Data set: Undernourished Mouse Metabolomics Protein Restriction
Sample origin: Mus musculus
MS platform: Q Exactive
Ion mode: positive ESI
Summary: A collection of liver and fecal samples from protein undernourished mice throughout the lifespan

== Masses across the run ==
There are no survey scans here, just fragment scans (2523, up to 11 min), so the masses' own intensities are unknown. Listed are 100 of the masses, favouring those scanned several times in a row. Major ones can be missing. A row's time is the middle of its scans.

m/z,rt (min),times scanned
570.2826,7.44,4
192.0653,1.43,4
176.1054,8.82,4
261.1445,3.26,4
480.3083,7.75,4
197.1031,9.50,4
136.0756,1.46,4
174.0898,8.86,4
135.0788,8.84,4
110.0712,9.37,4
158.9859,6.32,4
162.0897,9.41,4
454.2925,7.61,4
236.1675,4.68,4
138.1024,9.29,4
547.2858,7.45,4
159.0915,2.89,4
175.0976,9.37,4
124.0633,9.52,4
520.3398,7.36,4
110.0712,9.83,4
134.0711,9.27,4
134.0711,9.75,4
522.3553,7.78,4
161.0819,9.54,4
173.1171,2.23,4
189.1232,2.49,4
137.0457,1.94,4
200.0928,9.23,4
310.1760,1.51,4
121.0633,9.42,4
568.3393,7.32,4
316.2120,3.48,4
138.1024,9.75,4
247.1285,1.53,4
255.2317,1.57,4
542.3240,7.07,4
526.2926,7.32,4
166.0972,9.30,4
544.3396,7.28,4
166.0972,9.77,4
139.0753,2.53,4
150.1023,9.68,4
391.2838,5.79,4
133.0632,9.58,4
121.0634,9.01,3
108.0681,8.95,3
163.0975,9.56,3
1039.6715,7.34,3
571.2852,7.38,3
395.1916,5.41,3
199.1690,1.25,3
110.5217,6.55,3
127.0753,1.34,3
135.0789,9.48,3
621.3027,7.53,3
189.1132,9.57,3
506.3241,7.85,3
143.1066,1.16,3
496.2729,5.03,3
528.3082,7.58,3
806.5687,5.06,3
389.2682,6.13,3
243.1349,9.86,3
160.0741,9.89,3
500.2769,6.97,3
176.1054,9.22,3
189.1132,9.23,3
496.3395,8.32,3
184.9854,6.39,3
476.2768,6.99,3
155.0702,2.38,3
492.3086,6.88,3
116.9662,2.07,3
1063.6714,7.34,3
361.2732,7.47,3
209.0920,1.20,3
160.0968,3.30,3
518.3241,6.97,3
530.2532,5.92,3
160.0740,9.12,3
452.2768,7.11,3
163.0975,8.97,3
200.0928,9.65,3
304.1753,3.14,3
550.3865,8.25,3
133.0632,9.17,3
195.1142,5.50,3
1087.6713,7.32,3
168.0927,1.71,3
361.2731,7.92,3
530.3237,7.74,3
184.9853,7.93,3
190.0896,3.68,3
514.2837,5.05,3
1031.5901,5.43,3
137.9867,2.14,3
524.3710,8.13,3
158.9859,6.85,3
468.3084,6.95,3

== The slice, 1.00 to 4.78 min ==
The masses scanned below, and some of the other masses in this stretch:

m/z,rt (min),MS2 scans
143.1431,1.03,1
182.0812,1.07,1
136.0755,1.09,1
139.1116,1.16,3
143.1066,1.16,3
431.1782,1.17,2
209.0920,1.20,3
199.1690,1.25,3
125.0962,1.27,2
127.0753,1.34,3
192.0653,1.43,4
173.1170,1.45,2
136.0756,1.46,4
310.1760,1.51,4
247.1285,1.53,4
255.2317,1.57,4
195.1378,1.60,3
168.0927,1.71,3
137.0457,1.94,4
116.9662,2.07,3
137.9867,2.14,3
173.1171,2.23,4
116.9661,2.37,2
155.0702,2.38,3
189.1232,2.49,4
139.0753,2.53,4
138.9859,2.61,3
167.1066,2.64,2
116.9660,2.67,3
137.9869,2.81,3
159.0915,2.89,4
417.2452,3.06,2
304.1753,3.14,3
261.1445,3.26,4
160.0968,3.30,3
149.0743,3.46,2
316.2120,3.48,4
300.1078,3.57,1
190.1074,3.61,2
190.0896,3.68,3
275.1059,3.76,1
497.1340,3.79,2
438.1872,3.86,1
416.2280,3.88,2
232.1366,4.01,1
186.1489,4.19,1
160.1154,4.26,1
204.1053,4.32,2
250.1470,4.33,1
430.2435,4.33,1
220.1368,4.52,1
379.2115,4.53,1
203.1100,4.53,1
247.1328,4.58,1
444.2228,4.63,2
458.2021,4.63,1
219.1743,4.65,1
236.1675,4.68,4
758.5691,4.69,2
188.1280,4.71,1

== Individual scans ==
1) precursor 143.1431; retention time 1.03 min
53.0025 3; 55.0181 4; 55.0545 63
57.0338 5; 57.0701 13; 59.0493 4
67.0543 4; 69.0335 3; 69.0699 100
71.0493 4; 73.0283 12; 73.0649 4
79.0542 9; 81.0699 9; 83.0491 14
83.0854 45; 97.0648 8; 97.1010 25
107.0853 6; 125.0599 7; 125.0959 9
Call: Likely formula C9H18O ([M+H]+, ion C9H19O+).
Assigned peaks: 55.0545 C4H7+ | 57.0338 C3H5O+ | 57.0701 C4H9+ | 59.0493 C3H7O+ | 69.0699 C5H9+ | 81.0699 C6H9+ | 83.0854 C6H11+ | 97.1010 C7H13+

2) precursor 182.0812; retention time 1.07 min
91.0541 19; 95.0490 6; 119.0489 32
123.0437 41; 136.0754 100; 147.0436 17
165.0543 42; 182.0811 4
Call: Ion formula C9H12NO3+; adduct and structure open. Class: Carboxylic acids and derivatives.
Assigned peaks: 91.0541 C7H7+ | 95.0490 C6H7O+ | 119.0489 C8H7O+ | 123.0437 C7H7O2+ | 136.0754 C8H10NO+ | 147.0436 C9H7O2+ | 165.0543 C9H9O3+ | 182.0811 C9H12NO3+ precursor

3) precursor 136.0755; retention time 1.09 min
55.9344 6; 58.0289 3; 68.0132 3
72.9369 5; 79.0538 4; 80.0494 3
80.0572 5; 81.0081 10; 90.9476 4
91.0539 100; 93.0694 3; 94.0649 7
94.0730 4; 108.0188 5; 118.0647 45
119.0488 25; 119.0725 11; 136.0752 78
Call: Ion formula C8H10NO+; adduct and structure open. Possibly formed in the source.
Assigned peaks: 79.0538 C6H7+ | 91.0539 C7H7+ | 94.0649 C6H8N+ | 118.0647 C8H8N+ | 119.0488 C8H7O+ | 119.0725 C8H9N+• | 136.0752 C8H10NO+ precursor

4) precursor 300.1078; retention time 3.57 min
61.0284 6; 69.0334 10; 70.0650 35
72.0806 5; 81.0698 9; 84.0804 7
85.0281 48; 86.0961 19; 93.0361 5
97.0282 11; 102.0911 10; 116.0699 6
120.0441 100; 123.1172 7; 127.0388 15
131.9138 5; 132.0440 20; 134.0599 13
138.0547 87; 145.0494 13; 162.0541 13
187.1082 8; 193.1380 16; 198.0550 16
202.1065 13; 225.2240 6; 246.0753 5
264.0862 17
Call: Likely formula C13H17NO7 ([M+H]+, ion C13H18NO7+).
Assigned peaks: 61.0284 C2H5O2+ | 69.0334 C4H5O+ | 70.0650 C4H8N+ | 72.0806 C4H10N+ | 81.0698 C6H9+ | 84.0804 C5H10N+ | 85.0281 C4H5O2+ | 86.0961 C5H12N+ | 97.0282 C5H5O2+ | 102.0911 C5H12NO+ | 116.0699 C5H10NO2+ | 120.0441 C7H6NO+ | 123.1172 C9H15+ | 127.0388 C6H7O3+ | 132.0440 C8H6NO+ | 134.0599 C8H8NO+ | 138.0547 C7H8NO2+ | 145.0494 C6H9O4+ | 162.0541 C9H8NO2+ | 198.0550 C12H8NO2+ | 202.1065 C9H16NO4+ | 246.0753 C13H12NO4+ | 264.0862 C13H14NO5+
Possible structures for C13H17NO7 [M+H]+ (probability): O=C(O)c1ccccc1NC1OC(CO)C(O)C(O)C1O, p=36% | anthraniloyl-O-glucose, Nc1ccccc1C(=O)OC1OC(CO)C(O)C(O)C1O, p=5% | none of these, p=59%

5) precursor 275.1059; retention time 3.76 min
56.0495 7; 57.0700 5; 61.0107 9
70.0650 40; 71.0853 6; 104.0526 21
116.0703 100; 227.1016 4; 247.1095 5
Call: Likely formula C11H18N2O4S ([M+H]+, ion C11H19N2O4S+).
Assigned peaks: 56.0495 C3H6N+ | 57.0700 C4H9+ | 61.0107 C2H5S+ | 70.0650 C4H8N+ | 71.0853 C5H11+ | 104.0526 C4H10NS+ | 116.0703 C5H10NO2+ | 227.1016 C10H15N2O4+ | 247.1095 C10H19N2O3S+
Possible structures for C11H18N2O4S [M+H]+ (probability): CSCCC(NC=O)C(=O)N1CCCC1C(=O)O (in silico), p=23% | none of these, p=77%

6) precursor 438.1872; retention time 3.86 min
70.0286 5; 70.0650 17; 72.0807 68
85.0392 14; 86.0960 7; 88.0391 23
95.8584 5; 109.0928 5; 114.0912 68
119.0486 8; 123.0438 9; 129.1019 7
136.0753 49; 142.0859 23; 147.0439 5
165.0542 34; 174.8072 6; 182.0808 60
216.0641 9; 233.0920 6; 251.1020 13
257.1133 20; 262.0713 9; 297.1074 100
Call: Likely formula C20H27N3O8 ([M+H]+, ion C20H28N3O8+).
Assigned peaks: 70.0286 C3H4NO+ | 70.0650 C4H8N+ | 72.0807 C4H10N+ | 85.0392 C3H5N2O+ | 86.0960 C5H12N+ | 88.0391 C3H6NO2+ | 114.0912 C6H12NO+ | 119.0486 C8H7O+ | 123.0438 C7H7O2+ | 129.1019 C6H13N2O+ | 136.0753 C8H10NO+ | 142.0859 C7H12NO2+ | 147.0439 C9H7O2+ | 165.0542 C9H9O3+ | 182.0808 C9H12NO3+ | 216.0641 C12H10NO3+ | 233.0920 C12H13N2O3+ | 251.1020 C12H15N2O4+ | 257.1133 C11H17N2O5+ | 262.0713 C13H12NO5+ | 297.1074 C13H17N2O6+
Possible structures for C20H27N3O8 [M+H]+ (probability): CC(=O)NC(C(=O)NC(CC(=O)O)C(=O)NC(Cc1ccc(O)cc1)C(=O)O)C(C)C (in silico), p=22% | none of these, p=78%

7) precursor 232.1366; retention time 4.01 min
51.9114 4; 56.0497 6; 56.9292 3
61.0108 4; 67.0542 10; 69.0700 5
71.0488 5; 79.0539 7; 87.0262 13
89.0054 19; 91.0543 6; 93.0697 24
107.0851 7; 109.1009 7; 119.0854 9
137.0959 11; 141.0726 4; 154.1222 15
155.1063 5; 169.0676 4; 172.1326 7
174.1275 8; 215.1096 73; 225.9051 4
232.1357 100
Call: Ion formula probably C11H22NO2S+.
Assigned peaks: 56.0497 C3H6N+ | 61.0108 C2H5S+ | 67.0542 C5H7+ | 69.0700 C5H9+ | 71.0488 C4H7O+ | 79.0539 C6H7+ | 87.0262 C4H7S+ | 89.0054 C3H5OS+ | 91.0543 C7H7+ | 93.0697 C7H9+ | 107.0851 C8H11+ | 109.1009 C8H13+ | 119.0854 C9H11+ | 137.0959 C9H13O+ | 141.0726 C8H13S+ | 154.1222 C9H16NO+ | 155.1063 C9H15O2+ | 169.0676 C9H13OS+ | 172.1326 C9H18NO2+ | 215.1096 C11H19O2S+ | 232.1357 C11H22NO2S+ precursor
Possible structures for C11H21NO2S [M+H]+ (probability): 2-(oxan-4-yl)-1-(1,4-oxathian-2-yl)ethanamine, NC(CC1CCOCC1)C1CSCCO1, p=31% | none of these, p=69%

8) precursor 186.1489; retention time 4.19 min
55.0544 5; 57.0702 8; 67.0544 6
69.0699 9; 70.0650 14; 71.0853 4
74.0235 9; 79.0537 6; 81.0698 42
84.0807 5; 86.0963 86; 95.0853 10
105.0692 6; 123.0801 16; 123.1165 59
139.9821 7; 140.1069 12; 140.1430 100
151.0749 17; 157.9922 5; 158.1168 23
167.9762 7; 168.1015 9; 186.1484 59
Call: Likely formula C10H19NO2 ([M+H]+, ion C10H20NO2+).
Assigned peaks: 55.0544 C4H7+ | 57.0702 C4H9+ | 67.0544 C5H7+ | 69.0699 C5H9+ | 70.0650 C4H8N+ | 71.0853 C5H11+ | 74.0235 C2H4NO2+ | 79.0537 C6H7+ | 81.0698 C6H9+ | 84.0807 C5H10N+ | 86.0963 C5H12N+ | 95.0853 C7H11+ | 105.0692 C8H9+ | 123.0801 C8H11O+ | 123.1165 C9H15+ | 140.1069 C8H14NO+ | 140.1430 C9H18N+ | 158.1168 C8H16NO2+ | 186.1484 C10H20NO2+ precursor
Possible structures for C10H19NO2 [M+H]+ (probability): 2-aminodec-9-enoic acid, C=CCCCCCCC(N)C(=O)O, p=14% | 5-pentylpyrrolidine-2-carboxylic acid, CCCCCC1CCC(C(=O)O)N1, p=12% | 6-butylpiperidine-2-carboxylic acid, CCCCC1CCCC(C(=O)O)N1, p=3% | none of these, p=71%

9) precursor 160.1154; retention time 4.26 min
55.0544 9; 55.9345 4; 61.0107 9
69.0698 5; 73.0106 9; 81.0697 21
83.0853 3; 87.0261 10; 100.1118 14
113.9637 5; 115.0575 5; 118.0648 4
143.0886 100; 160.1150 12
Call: Likely formula C8H17NS ([M+H]+, ion C8H18NS+).
Assigned peaks: 55.0544 C4H7+ | 61.0107 C2H5S+ | 69.0698 C5H9+ | 73.0106 C3H5S+ | 81.0697 C6H9+ | 87.0261 C4H7S+ | 100.1118 C6H14N+ | 115.0575 C6H11S+ | 143.0886 C8H15S+ | 160.1150 C8H18NS+ precursor
Possible structures for C8H17NS [M+H]+ (probability): 2-Pentylthiazolidine, CCCCCC1NCCS1, p=21% | none of these, p=79%

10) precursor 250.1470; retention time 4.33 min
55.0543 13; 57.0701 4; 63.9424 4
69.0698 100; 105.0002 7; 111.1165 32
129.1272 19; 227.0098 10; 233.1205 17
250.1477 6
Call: Ion formula C11H24NO3S+; adduct and structure open.
Assigned peaks: 55.0543 C4H7+ | 69.0698 C5H9+ | 105.0002 C3H5O2S+ | 111.1165 C8H15+ | 129.1272 C8H17O+ | 233.1205 C11H21O3S+ | 250.1477 C11H24NO3S+ precursor

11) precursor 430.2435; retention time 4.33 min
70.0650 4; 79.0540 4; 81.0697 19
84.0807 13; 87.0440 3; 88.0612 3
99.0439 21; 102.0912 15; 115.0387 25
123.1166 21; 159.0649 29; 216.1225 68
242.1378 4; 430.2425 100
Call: Ion formula C21H36NO8+; adduct and structure open.
Assigned peaks: 70.0650 C4H8N+ | 79.0540 C6H7+ | 81.0697 C6H9+ | 84.0807 C5H10N+ | 87.0440 C4H7O2+ | 99.0439 C5H7O2+ | 102.0912 C5H12NO+ | 115.0387 C5H7O3+ | 123.1166 C9H15+ | 159.0649 C7H11O4+ | 216.1225 C10H18NO4+ | 242.1378 C12H20NO4+ | 430.2425 C21H36NO8+ precursor

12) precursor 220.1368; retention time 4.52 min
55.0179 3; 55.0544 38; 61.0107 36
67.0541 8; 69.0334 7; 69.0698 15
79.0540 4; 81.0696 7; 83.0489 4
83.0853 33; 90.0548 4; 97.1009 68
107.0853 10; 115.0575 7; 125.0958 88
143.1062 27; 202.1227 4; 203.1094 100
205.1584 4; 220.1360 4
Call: Ion formula C10H22NO2S+; adduct and structure open.
Assigned peaks: 55.0544 C4H7+ | 61.0107 C2H5S+ | 67.0541 C5H7+ | 69.0334 C4H5O+ | 69.0698 C5H9+ | 79.0540 C6H7+ | 81.0696 C6H9+ | 83.0853 C6H11+ | 97.1009 C7H13+ | 107.0853 C8H11+ | 115.0575 C6H11S+ | 125.0958 C8H13O+ | 143.1062 C8H15O2+ | 203.1094 C10H19O2S+ | 220.1360 C10H22NO2S+ precursor

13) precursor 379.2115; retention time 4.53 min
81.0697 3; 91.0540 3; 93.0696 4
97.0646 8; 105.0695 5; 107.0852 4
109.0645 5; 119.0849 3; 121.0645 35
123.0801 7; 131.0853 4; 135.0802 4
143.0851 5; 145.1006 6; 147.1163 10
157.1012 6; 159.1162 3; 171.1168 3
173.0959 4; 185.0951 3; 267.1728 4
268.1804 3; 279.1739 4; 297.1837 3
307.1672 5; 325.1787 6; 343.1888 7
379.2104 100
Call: Ion formula C21H31O6+; adduct and structure open.
Assigned peaks: 81.0697 C6H9+ | 91.0540 C7H7+ | 93.0696 C7H9+ | 97.0646 C6H9O+ | 105.0695 C8H9+ | 107.0852 C8H11+ | 109.0645 C7H9O+ | 119.0849 C9H11+ | 121.0645 C8H9O+ | 123.0801 C8H11O+ | 131.0853 C10H11+ | 135.0802 C9H11O+ | 143.0851 C11H11+ | 145.1006 C11H13+ | 147.1163 C11H15+ | 157.1012 C12H13+ | 159.1162 C12H15+ | 171.1168 C13H15+ | 173.0959 C12H13O+ | 185.0951 C13H13O+ | 267.1728 C19H23O+ | 279.1739 C20H23O+ | 297.1837 C20H25O2+ | 325.1787 C21H25O3+ | 343.1888 C21H27O4+ | 379.2104 C21H31O6+ precursor

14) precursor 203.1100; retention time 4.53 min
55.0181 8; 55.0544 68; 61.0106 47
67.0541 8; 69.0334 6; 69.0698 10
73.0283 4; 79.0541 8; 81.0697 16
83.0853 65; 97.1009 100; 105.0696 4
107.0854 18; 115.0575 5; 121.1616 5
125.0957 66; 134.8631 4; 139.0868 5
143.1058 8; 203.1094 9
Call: Ion formula C10H19O2S+; adduct and structure open.
Assigned peaks: 55.0181 C3H3O+ | 55.0544 C4H7+ | 61.0106 C2H5S+ | 67.0541 C5H7+ | 69.0334 C4H5O+ | 69.0698 C5H9+ | 73.0283 C3H5O2+ | 79.0541 C6H7+ | 81.0697 C6H9+ | 83.0853 C6H11+ | 97.1009 C7H13+ | 105.0696 C8H9+ | 107.0854 C8H11+ | 115.0575 C6H11S+ | 125.0957 C8H13O+ | 143.1058 C8H15O2+ | 203.1094 C10H19O2S+ precursor

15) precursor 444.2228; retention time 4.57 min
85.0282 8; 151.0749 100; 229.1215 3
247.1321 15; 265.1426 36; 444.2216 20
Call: Likely formula C21H30O9 ([M+NH4]+, ion C21H34NO9+).
Assigned peaks: 85.0282 C4H5O2+ | 151.0749 C9H11O2+ | 247.1321 C15H19O3+ | 265.1426 C15H21O4+ | 444.2216 C21H34NO9+ precursor
Possible structures for C21H30O9 [M+NH4]+ (probability): gamma-CEHC Glc, Cc1c(OC2OC(CO)C(O)C(O)C2O)cc2c(c1C)OC(C)(CCC(=O)O)CC2, p=37% | none of these, p=63%

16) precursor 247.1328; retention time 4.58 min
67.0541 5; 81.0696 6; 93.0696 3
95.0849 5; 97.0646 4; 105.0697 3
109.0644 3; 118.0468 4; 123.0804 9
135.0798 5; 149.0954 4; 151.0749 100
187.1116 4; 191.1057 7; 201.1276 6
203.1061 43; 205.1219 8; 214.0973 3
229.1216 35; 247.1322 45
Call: Ion formula C15H19O3+; adduct and structure open. Class: Benzopyrans.
Assigned peaks: 67.0541 C5H7+ | 81.0696 C6H9+ | 95.0849 C7H11+ | 97.0646 C6H9O+ | 123.0804 C8H11O+ | 135.0798 C9H11O+ | 151.0749 C9H11O2+ | 187.1116 C13H15O+ | 191.1057 C12H15O2+ | 201.1276 C14H17O+ | 203.1061 C13H15O2+ | 205.1219 C13H17O2+ | 229.1216 C15H17O2+ | 247.1322 C15H19O3+ precursor

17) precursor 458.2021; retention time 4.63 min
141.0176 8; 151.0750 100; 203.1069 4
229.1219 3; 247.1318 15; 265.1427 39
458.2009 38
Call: Likely formula C21H28O10 ([M+NH4]+, ion C21H32NO10+). Class: Organooxygen compounds.
Assigned peaks: 141.0176 C6H5O4+ | 151.0750 C9H11O2+ | 247.1318 C15H19O3+ | 265.1427 C15H21O4+ | 458.2009 C21H32NO10+ precursor
Possible structures for C21H28O10 [M+NH4]+ (probability): gamma-CEHC glucuronide, Cc1c(OC2OC(C(=O)O)C(O)C(O)C2O)cc2c(c1C)OC(C)(CCC(=O)O)CC2, p=45% | none of these, p=55%

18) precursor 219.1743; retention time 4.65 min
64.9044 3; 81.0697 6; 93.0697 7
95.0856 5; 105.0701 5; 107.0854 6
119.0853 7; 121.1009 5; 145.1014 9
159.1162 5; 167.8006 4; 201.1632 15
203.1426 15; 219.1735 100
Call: Ion formula C15H23O+; adduct and structure open.
Assigned peaks: 81.0697 C6H9+ | 93.0697 C7H9+ | 95.0856 C7H11+ | 105.0701 C8H9+ | 107.0854 C8H11+ | 119.0853 C9H11+ | 121.1009 C9H13+ | 145.1014 C11H13+ | 159.1162 C12H15+ | 201.1632 C15H21+ | 203.1426 C14H19O+ | 219.1735 C15H23O+ precursor

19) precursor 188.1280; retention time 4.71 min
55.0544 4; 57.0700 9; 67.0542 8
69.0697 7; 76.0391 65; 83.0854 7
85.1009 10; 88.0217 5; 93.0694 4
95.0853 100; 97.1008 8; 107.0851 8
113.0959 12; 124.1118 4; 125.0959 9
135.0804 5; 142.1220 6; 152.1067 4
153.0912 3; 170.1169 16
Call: Ion formula C9H18NO3+; adduct and structure open.
Assigned peaks: 55.0544 C4H7+ | 57.0700 C4H9+ | 67.0542 C5H7+ | 69.0697 C5H9+ | 76.0391 C2H6NO2+ | 83.0854 C6H11+ | 85.1009 C6H13+ | 95.0853 C7H11+ | 97.1008 C7H13+ | 107.0851 C8H11+ | 113.0959 C7H13O+ | 124.1118 C8H14N+ | 125.0959 C8H13O+ | 135.0804 C9H11O+ | 142.1220 C8H16NO+ | 170.1169 C9H16NO2+

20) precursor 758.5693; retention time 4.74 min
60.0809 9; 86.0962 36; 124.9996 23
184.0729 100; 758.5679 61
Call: Lipid: PC 34:2 (C42H80NO8P, [M+H]+).
Assigned peaks: 60.0809 C3H10N+ | 86.0962 C5H12N+ | 124.9996 C2H6O4P+ | 184.0729 C5H15NO4P+ | 758.5679 C42H81NO8P+ precursor

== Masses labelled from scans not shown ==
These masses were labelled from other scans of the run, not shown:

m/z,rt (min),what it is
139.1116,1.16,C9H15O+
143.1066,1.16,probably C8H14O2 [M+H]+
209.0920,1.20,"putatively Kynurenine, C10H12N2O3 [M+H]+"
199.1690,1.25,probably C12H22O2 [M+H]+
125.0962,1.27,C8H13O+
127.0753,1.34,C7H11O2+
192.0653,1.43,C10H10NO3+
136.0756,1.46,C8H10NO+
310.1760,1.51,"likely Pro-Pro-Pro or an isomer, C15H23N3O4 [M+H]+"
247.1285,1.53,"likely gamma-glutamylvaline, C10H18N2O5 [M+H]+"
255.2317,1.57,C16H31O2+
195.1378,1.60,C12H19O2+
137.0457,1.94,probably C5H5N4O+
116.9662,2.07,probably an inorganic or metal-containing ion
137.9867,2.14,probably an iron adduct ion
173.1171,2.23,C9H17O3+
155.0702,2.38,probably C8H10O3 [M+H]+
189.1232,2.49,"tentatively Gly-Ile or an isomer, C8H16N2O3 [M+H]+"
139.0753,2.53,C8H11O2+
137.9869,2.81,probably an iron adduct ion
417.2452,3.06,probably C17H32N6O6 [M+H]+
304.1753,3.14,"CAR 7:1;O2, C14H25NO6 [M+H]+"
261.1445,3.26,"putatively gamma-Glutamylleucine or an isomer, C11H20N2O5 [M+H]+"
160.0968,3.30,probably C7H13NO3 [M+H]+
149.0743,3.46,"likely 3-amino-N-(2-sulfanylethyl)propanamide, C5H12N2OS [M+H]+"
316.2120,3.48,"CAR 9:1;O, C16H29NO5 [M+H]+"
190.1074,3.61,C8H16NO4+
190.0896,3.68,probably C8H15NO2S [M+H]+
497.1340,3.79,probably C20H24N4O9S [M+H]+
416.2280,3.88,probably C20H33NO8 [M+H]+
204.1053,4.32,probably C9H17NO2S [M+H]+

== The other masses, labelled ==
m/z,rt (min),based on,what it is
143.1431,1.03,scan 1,probably C9H18O [M+H]+
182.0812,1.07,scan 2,C9H12NO3+
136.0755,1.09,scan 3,C8H10NO+
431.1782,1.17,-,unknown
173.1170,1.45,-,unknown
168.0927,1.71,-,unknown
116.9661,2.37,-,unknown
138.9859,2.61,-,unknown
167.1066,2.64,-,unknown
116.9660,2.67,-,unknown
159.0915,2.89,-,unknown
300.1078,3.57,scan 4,probably C13H17NO7 [M+H]+
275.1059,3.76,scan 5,probably C11H18N2O4S [M+H]+
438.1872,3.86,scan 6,probably C20H27N3O8 [M+H]+
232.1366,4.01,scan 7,tentatively C11H22NO2S+
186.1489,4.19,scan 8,probably C10H19NO2 [M+H]+
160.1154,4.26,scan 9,probably C8H17NS [M+H]+
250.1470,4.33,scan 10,C11H24NO3S+
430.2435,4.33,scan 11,C21H36NO8+
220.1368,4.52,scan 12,C10H22NO2S+
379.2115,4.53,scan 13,C21H31O6+
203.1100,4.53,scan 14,C10H19O2S+
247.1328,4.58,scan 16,C15H19O3+
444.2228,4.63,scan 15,probably C21H30O9 [M+NH4]+
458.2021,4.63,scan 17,probably C21H28O10 [M+NH4]+
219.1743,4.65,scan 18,C15H23O+
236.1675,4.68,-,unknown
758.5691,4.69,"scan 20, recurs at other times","PC 34:2, C42H80NO8P [M+H]+ (perhaps background, or a peak's tail)"
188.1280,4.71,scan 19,C9H18NO3+